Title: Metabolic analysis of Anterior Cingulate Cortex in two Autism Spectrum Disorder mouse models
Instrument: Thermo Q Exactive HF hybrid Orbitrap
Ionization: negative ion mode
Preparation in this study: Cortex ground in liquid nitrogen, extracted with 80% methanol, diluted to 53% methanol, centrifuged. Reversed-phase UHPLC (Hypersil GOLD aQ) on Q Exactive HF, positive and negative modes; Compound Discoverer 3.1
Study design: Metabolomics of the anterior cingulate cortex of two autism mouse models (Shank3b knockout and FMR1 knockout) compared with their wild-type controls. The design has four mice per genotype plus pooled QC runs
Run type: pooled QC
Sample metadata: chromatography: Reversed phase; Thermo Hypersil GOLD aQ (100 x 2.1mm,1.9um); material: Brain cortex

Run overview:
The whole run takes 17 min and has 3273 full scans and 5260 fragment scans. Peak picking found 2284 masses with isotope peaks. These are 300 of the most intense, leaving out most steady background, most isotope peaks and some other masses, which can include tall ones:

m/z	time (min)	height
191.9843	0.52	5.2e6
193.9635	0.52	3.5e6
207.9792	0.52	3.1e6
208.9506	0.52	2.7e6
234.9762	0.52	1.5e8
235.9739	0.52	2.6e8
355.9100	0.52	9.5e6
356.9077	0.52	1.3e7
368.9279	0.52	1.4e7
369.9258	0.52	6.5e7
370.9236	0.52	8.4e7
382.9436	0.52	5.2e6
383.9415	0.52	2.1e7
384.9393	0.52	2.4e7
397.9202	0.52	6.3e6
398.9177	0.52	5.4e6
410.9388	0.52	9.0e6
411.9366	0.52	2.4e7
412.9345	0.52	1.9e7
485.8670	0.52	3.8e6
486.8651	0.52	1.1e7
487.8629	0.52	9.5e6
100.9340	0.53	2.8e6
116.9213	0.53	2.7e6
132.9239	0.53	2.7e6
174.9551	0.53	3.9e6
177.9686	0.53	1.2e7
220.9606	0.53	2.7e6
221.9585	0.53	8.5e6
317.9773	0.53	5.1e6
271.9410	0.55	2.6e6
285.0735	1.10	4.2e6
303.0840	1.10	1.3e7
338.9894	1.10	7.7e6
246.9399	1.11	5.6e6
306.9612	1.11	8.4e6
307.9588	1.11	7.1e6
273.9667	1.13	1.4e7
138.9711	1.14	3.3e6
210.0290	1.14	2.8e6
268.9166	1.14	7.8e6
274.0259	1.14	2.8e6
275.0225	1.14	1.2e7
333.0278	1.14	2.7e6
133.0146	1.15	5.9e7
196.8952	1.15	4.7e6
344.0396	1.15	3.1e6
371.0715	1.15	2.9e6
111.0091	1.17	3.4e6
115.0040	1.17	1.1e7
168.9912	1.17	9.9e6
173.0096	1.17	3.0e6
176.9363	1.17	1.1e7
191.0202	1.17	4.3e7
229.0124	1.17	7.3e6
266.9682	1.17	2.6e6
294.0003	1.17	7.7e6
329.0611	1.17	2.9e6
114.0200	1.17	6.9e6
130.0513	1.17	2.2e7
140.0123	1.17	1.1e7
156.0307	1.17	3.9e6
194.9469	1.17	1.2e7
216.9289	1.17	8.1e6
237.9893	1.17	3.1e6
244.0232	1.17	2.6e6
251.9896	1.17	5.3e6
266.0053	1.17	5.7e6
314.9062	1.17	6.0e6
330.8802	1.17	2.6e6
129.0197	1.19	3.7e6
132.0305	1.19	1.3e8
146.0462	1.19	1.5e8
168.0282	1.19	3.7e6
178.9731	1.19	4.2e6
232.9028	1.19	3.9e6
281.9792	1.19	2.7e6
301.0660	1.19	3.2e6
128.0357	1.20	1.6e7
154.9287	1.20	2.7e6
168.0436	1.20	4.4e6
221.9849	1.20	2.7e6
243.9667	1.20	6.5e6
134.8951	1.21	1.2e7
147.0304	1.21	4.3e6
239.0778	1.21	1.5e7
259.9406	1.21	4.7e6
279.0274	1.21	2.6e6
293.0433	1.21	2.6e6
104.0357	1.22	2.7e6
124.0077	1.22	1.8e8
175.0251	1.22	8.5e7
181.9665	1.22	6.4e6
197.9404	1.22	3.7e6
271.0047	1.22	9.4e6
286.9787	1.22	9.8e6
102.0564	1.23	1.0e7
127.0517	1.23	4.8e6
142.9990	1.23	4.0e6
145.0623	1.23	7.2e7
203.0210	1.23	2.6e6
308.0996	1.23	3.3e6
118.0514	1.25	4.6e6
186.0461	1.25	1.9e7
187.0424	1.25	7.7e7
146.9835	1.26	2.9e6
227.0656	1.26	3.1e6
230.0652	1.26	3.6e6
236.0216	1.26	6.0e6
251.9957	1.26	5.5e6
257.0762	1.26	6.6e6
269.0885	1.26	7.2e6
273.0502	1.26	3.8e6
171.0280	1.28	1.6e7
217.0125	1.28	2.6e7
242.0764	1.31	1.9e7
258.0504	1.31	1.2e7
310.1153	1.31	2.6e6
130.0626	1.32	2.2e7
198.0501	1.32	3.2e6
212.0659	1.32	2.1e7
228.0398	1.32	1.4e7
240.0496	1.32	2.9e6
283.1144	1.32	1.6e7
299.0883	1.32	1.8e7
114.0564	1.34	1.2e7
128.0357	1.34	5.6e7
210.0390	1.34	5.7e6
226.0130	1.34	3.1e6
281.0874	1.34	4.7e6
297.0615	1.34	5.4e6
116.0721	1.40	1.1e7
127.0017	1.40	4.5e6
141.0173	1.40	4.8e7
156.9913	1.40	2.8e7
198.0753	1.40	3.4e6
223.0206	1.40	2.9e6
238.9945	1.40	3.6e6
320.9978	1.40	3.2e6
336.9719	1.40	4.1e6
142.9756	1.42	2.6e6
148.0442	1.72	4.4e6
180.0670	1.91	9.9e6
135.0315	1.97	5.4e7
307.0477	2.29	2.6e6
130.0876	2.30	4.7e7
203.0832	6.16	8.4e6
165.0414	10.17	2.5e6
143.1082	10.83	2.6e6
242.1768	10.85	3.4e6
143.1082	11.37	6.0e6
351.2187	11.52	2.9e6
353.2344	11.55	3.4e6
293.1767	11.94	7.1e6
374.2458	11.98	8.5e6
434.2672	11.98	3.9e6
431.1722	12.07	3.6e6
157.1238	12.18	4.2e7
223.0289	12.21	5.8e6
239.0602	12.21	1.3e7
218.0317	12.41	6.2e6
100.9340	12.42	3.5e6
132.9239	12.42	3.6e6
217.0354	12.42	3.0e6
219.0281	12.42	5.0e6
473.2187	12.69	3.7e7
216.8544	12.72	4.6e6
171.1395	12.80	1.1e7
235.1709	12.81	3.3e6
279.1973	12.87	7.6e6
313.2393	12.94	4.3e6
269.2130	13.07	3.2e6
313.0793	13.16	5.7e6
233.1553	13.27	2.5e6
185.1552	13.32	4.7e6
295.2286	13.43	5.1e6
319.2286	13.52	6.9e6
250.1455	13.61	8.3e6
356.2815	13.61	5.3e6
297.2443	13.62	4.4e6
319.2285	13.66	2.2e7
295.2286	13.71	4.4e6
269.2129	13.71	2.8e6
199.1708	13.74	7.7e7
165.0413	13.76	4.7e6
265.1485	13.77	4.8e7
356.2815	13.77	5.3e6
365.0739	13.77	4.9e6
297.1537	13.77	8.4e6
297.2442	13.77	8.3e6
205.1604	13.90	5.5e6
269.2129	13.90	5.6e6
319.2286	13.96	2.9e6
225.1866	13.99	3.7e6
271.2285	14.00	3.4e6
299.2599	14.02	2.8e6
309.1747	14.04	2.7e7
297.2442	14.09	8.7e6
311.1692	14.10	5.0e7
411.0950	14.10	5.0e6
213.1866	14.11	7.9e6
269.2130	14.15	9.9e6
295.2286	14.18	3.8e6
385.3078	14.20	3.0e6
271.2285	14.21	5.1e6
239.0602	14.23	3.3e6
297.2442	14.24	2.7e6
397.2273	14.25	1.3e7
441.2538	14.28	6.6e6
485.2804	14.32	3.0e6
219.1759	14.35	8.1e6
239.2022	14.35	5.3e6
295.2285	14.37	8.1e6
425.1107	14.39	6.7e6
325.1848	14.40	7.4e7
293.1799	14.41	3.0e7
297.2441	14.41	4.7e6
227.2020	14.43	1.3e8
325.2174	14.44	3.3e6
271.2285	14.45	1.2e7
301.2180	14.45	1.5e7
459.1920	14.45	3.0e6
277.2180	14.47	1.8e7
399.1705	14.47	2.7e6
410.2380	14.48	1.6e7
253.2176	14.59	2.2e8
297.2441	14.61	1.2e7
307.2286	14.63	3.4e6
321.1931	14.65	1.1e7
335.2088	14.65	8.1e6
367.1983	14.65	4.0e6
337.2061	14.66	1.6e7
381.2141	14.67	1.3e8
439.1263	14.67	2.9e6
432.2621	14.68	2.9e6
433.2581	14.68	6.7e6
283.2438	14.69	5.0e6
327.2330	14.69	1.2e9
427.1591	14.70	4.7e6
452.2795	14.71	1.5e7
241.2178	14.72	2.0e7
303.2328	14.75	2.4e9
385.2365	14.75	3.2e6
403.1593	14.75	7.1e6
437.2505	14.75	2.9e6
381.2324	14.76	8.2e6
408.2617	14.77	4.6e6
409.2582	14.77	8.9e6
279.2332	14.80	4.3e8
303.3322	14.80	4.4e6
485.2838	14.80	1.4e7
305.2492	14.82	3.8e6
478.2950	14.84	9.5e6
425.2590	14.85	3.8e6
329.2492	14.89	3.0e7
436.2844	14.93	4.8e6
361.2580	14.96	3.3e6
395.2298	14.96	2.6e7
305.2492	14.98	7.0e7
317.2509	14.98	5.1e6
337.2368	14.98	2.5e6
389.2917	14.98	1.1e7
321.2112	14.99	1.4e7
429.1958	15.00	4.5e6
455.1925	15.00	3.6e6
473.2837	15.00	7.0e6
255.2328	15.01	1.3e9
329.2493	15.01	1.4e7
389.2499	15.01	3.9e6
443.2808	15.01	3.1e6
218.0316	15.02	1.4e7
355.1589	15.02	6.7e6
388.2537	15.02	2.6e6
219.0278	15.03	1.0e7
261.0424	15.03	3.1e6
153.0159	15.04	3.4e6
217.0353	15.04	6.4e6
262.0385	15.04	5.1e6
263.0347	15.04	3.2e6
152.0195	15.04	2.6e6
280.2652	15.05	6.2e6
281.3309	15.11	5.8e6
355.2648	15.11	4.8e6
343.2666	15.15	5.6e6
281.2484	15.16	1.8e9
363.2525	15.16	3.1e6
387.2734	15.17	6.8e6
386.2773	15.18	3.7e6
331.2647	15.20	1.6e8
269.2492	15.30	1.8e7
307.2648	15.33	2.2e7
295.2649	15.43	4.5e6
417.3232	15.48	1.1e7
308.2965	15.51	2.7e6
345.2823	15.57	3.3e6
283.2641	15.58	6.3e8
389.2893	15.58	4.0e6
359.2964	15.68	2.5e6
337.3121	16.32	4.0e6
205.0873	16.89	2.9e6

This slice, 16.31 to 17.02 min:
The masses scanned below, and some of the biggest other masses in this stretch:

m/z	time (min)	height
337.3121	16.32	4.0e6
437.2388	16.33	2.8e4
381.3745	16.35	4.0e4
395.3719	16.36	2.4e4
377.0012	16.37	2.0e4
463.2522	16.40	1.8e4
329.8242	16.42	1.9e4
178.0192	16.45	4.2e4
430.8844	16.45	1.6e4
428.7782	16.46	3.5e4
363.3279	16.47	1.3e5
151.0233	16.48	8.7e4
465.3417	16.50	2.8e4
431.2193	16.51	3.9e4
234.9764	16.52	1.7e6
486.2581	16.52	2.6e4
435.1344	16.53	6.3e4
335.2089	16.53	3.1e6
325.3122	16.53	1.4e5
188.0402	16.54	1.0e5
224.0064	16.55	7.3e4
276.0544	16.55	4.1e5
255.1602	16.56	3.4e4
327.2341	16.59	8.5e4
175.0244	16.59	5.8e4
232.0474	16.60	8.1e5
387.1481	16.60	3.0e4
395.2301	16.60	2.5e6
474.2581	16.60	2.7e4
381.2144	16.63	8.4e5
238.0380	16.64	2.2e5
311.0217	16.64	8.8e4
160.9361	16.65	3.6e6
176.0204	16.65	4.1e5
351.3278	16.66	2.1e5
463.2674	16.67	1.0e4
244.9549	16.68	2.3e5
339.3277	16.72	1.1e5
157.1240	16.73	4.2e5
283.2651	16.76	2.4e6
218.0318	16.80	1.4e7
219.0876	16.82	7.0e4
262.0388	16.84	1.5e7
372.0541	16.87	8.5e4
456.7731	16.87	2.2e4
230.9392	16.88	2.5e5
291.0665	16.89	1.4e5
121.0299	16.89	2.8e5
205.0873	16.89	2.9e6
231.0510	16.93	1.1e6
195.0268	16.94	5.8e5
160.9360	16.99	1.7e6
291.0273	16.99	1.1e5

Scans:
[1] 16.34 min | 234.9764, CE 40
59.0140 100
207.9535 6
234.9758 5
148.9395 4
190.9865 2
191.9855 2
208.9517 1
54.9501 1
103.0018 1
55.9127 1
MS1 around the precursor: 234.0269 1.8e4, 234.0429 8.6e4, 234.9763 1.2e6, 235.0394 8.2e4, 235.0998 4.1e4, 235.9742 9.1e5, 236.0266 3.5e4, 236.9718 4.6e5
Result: Ranked ion formulas (unconfirmed): C6H4ClN2O6-, score 0.18.

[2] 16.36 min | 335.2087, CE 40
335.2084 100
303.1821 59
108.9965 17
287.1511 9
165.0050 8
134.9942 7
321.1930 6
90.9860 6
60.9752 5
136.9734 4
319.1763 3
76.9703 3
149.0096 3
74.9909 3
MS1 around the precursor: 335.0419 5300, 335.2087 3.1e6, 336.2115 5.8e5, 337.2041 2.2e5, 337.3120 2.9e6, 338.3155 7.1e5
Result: Neutral losses: CH4O to 303.1821. Ranked ion formulas (unconfirmed): C16H31O7-, score 0.79. If right, neutral C16H32O7, [M-H]-. If C16H31O7-: peaks explained: 321.1930 C15H29O7-, 319.1763 C15H27O7-, 303.1821 C15H27O6-, 287.1511 C14H23O6-, 165.0050 C4H5O7-, 149.0096 C4H5O6-, 134.9942 C3H3O6-.

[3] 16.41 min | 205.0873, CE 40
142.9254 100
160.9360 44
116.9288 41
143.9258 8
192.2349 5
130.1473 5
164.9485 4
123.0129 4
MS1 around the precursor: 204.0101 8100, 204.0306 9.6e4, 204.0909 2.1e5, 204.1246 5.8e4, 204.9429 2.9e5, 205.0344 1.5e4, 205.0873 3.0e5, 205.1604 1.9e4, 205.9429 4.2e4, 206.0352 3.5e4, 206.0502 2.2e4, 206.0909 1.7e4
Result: Reads as inorganic or metal-containing ion. Estimated probability 0.80. The spectrum may be mixed.

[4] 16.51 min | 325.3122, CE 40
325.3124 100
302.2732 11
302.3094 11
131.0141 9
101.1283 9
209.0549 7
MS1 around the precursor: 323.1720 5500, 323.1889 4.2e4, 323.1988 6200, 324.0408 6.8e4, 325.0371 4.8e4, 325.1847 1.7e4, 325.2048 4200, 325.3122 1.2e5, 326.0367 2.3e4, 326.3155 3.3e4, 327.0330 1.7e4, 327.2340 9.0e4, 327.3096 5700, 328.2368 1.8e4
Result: Best ion formula, uncertain: C21H41O2-.

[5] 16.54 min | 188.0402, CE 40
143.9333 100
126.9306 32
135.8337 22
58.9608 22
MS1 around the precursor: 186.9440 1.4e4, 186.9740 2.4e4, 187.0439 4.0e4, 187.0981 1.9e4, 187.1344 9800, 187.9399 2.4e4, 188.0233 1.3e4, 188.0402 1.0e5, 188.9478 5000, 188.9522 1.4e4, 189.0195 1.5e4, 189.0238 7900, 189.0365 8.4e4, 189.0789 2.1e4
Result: Reads as inorganic or metal-containing ion. Estimated probability 0.65.

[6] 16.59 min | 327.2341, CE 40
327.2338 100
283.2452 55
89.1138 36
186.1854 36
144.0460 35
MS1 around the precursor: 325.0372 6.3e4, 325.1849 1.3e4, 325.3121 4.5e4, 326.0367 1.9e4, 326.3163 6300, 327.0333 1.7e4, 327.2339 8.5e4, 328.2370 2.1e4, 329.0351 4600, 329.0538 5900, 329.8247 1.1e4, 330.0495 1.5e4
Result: Best ion formula, uncertain: C22H31O2-.

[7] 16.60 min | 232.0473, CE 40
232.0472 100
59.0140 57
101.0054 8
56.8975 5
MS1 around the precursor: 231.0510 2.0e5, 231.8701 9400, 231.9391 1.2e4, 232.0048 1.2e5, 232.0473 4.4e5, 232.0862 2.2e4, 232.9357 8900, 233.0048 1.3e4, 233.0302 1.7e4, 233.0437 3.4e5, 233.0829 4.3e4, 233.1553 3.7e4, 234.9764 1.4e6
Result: Best ion formula, uncertain: C8H10NO7-. A better scan would help confirm this. Estimated probability 0.73.
Peak assignments: 59.0140 = C2H3O2- | 232.0472 = precursor
Chance of each structure for C8H11NO7 [M-H]-: 2,3-diacetyloxy-4-amino-4-oxobutanoic acid, CC(=O)OC(C(N)=O)C(OC(C)=O)C(=O)O (14%) | CC(=O)OC1COC2C(O[N+](=O)[O-])COC12 (3%) | other (83%)

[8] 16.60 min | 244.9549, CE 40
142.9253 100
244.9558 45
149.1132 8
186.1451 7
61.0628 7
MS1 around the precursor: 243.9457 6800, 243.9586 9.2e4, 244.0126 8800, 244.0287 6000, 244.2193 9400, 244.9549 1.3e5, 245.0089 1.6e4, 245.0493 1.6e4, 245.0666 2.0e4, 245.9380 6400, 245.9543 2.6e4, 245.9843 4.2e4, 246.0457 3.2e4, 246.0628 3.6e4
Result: Reads as inorganic or metal-containing ion. A better scan would help confirm this. Estimated probability 0.78.

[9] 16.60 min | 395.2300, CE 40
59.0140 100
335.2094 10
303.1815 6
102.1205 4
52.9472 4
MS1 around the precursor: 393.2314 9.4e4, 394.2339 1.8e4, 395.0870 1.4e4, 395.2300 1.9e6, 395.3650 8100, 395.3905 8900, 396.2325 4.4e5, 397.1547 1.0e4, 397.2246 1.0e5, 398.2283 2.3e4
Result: Neutral losses: C2H4O2 to 335.2094. Ranked ion formulas (unconfirmed): C18H35O9-, score 0.82. If C18H35O9-: assigned ions: 335.2094 C16H31O7-, 303.1815 C15H27O6-, 59.0140 C2H3O2-.

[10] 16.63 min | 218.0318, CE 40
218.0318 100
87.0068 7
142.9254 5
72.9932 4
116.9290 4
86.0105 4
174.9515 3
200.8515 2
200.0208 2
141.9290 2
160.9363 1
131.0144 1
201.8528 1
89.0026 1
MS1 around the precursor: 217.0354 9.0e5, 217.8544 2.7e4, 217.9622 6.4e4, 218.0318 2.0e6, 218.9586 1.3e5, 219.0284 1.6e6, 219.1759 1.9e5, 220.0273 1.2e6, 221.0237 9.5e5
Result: Reads as inorganic or metal-containing ion. A better scan would help confirm this. Estimated probability 0.78.

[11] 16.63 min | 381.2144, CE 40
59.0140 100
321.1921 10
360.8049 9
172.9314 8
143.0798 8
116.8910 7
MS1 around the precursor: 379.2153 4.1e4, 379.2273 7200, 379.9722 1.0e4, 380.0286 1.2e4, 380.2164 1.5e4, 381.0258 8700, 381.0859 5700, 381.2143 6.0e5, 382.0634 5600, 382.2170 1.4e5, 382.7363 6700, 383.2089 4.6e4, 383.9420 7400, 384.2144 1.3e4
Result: Neutral losses: C2H4O2 to 321.1921. Ranked ion formulas (unconfirmed): C17H33O9-, score 0.61. If C17H33O9-: fragment formulas: 321.1921 C15H29O7-, 59.0140 C2H3O2-.

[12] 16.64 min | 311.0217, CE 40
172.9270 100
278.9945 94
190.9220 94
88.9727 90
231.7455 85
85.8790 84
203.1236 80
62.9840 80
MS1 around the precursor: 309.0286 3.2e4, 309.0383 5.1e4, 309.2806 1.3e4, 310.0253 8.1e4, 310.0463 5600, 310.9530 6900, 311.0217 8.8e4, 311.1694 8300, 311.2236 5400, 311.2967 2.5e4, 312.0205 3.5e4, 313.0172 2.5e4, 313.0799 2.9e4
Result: Reads as inorganic or metal-containing ion. Estimated probability 0.65.

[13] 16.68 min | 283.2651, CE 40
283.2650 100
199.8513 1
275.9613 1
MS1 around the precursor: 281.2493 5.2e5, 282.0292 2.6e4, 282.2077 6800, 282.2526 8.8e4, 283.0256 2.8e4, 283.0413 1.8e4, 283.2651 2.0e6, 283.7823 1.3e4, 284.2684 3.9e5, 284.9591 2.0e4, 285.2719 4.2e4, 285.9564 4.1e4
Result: Best ion formula, uncertain: C18H35O2-. A better scan would help confirm this.

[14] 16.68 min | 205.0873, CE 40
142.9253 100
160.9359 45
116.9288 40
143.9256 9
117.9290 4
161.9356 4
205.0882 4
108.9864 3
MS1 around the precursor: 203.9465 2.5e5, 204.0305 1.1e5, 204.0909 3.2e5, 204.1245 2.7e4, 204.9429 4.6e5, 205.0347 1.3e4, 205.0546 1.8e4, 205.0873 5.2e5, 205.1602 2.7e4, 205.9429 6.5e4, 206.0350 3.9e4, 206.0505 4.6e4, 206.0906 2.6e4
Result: Reads as inorganic or metal-containing ion. Estimated probability 0.80. The spectrum may be mixed.

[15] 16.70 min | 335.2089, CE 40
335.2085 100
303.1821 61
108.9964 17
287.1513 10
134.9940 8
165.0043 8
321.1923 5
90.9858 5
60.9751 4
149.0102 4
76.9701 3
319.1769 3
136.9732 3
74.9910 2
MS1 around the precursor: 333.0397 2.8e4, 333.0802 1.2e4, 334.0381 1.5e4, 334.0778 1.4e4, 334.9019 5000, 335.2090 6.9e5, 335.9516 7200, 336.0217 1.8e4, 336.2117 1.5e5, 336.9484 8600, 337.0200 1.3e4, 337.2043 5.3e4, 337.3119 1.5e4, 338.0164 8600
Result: Neutral losses: CH4O to 303.1821. Ranked ion formulas (unconfirmed): C16H31O7-, score 0.43.

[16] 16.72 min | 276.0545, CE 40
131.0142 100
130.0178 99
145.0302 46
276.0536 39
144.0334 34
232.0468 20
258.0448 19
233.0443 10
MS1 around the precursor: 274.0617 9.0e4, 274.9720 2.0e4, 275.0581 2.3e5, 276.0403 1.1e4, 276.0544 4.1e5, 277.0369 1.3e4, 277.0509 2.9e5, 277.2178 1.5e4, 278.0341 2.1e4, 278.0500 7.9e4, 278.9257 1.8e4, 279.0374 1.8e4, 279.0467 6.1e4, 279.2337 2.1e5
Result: Neutral losses: H2O to 258.0448. Ranked ion formulas (unconfirmed): C13H11ClN3O2-, score 0.53. If right, neutral C13H12ClN3O2, [M-H]-. If C13H11ClN3O2-: peaks explained: 258.0448 C13H9ClN3O-, 145.0302 C9H5O2-, 144.0334 C5H7ClN3-, 130.0178 C4H5ClN3-.

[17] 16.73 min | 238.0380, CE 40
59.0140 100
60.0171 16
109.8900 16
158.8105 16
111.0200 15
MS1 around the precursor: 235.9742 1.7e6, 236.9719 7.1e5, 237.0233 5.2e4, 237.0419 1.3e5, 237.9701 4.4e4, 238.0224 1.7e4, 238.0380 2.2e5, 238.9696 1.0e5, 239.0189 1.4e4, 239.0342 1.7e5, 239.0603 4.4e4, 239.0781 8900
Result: No annotation.

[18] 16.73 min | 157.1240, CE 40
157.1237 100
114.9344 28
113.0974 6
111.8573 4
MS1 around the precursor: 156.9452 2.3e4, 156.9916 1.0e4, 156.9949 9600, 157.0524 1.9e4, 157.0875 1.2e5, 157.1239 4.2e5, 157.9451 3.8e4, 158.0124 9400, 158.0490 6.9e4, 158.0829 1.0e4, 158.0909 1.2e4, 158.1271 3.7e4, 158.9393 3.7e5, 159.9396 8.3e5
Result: Best ion formula, uncertain: C9H17O2-.

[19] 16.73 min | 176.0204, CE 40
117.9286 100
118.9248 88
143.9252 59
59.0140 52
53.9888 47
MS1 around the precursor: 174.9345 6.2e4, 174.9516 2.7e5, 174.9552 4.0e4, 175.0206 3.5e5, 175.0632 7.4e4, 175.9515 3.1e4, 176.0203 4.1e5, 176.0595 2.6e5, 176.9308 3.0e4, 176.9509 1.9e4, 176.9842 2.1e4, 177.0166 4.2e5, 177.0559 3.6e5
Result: Reads as inorganic or metal-containing ion. Estimated probability 0.80.

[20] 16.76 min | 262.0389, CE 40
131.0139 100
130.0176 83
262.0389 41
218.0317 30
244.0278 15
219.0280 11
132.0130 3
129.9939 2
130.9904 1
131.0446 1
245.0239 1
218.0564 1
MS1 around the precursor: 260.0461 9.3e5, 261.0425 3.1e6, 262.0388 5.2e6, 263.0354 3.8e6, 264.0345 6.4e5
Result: Reads as metal adduct ion. Estimated probability 0.60.

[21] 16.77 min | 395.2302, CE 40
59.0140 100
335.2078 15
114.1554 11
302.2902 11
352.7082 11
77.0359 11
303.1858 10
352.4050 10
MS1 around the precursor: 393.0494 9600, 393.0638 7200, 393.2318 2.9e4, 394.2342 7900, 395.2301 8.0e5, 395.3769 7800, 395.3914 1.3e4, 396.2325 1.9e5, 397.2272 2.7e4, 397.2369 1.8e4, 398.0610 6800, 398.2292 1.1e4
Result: Ranked ion formulas (unconfirmed): C18H35O9-, score 0.62. If C18H35O9-: assigned ions: 335.2078 C16H31O7-, 59.0140 C2H3O2-.

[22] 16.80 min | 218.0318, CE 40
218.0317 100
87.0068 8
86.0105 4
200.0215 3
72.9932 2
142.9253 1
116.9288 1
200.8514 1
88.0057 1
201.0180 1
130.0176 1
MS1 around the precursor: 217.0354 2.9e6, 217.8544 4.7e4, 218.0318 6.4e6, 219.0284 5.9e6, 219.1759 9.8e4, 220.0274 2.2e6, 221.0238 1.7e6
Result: Neutral losses: H2O to 200.0215.

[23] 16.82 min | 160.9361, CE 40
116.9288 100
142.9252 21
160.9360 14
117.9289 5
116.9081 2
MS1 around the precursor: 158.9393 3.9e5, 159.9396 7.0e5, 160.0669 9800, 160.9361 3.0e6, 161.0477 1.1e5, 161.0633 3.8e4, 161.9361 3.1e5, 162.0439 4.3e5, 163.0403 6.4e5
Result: Reads as inorganic or metal-containing ion. Estimated probability 0.80.

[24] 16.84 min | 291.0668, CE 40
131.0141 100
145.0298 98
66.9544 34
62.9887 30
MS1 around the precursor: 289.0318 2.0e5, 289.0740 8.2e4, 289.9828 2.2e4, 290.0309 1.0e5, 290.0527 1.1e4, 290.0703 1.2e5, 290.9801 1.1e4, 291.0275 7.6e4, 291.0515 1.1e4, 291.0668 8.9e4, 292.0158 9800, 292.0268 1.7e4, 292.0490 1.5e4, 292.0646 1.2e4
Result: Best ion formula, uncertain: C18H11O4-. Estimated probability 0.86. The spectrum may be mixed.
Peak assignments: 145.0298 = C9H5O2-

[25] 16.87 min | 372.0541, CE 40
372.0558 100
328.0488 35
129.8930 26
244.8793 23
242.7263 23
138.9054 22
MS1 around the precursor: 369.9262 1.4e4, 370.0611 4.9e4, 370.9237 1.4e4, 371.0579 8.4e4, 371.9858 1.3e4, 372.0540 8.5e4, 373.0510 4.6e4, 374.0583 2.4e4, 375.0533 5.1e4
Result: Reads as inorganic or metal-containing ion. Estimated probability 0.65.

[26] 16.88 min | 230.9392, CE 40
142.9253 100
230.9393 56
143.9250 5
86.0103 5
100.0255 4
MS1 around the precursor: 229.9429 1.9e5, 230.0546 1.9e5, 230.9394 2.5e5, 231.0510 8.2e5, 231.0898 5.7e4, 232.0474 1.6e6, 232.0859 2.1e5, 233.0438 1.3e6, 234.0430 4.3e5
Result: Reads as inorganic or metal-containing ion. Estimated probability 0.65. The spectrum may be mixed.

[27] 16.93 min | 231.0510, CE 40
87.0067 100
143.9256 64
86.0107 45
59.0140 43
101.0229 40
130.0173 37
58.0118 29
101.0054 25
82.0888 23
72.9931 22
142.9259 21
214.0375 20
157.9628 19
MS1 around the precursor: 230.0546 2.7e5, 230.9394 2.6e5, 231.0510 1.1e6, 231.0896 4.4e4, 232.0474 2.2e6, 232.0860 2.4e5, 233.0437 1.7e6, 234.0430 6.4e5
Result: Unassigned.

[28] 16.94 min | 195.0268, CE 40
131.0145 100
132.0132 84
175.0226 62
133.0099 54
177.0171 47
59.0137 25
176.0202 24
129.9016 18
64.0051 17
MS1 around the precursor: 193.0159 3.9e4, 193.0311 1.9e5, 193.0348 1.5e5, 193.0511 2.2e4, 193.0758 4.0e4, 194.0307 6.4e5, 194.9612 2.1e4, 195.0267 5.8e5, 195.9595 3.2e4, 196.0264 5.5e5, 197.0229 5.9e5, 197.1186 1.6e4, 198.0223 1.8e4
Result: Neutral losses: H2O to 177.0171.

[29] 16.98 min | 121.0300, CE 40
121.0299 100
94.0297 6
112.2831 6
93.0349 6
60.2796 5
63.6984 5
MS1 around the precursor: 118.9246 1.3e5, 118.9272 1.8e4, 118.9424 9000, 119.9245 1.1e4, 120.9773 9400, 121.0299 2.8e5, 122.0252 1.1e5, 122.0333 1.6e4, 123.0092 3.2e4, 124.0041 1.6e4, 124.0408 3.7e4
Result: The ion is C7H5O2-. A better scan would help confirm this.

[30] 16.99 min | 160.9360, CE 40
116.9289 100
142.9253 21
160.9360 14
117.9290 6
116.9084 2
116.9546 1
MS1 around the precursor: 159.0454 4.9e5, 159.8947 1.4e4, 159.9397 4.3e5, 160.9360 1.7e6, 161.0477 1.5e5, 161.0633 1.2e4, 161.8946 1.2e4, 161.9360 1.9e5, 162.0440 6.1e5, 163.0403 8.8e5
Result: Reads as inorganic or metal-containing ion. Estimated probability 0.80.

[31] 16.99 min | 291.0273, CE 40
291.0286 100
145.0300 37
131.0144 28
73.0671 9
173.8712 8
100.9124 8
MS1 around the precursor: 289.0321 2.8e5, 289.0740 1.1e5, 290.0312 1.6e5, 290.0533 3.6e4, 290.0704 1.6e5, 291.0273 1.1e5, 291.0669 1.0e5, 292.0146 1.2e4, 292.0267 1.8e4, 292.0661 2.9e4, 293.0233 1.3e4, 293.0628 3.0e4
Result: Ranked ion formulas (unconfirmed): C13H11N2O2S2-, score 0.40.

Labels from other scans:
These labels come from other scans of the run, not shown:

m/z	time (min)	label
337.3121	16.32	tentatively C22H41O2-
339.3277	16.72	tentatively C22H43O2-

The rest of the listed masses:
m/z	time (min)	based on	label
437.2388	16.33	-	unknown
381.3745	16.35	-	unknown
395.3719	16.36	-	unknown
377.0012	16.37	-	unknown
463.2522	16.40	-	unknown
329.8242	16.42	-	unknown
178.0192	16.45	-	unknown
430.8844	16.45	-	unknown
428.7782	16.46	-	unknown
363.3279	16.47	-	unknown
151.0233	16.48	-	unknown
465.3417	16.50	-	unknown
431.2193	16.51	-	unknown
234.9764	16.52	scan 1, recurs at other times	unknown (perhaps background, or a peak's tail)
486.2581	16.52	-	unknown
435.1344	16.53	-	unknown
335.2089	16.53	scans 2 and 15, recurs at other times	unknown (perhaps background, or a peak's tail)
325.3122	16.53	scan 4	tentatively C21H41O2-
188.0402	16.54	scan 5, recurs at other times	probably an inorganic or metal-containing ion (perhaps background, or a peak's tail)
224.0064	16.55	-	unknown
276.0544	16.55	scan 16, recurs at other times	unknown (perhaps background, or a peak's tail)
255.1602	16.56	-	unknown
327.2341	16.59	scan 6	tentatively C22H31O2-
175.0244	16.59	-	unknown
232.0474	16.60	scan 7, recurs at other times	tentatively C8H10NO7- (perhaps background, or a peak's tail)
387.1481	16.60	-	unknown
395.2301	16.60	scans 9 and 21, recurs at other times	unknown (perhaps background, or a peak's tail)
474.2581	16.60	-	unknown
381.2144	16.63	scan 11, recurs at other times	unknown (perhaps background, or a peak's tail)
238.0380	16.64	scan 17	unknown
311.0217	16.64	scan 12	probably an inorganic or metal-containing ion
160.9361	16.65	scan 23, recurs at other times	probably an inorganic or metal-containing ion (perhaps background, or a peak's tail)
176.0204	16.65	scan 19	probably an inorganic or metal-containing ion
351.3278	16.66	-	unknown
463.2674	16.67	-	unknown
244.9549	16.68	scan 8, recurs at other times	probably an inorganic or metal-containing ion (perhaps background, or a peak's tail)
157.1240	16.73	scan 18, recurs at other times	tentatively C9H17O2- (perhaps background, or a peak's tail)
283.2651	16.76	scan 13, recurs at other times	tentatively C18H35O2- (perhaps background, or a peak's tail)
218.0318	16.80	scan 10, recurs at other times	probably an inorganic or metal-containing ion (perhaps background, or a peak's tail)
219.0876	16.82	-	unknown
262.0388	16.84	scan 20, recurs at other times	probably a metal adduct ion (perhaps background, or a peak's tail)
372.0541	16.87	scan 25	probably an inorganic or metal-containing ion
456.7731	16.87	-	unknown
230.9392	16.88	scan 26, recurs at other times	probably an inorganic or metal-containing ion (perhaps background, or a peak's tail)
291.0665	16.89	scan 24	tentatively C18H11O4- (the spectrum may be mixed)
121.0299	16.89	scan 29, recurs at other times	probably C7H5O2- (perhaps background, or a peak's tail)
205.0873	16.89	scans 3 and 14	probably an inorganic or metal-containing ion
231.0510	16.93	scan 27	unknown
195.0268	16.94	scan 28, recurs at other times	unknown (perhaps background, or a peak's tail)
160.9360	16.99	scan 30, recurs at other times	probably an inorganic or metal-containing ion (perhaps background, or a peak's tail)
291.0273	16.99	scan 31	unknown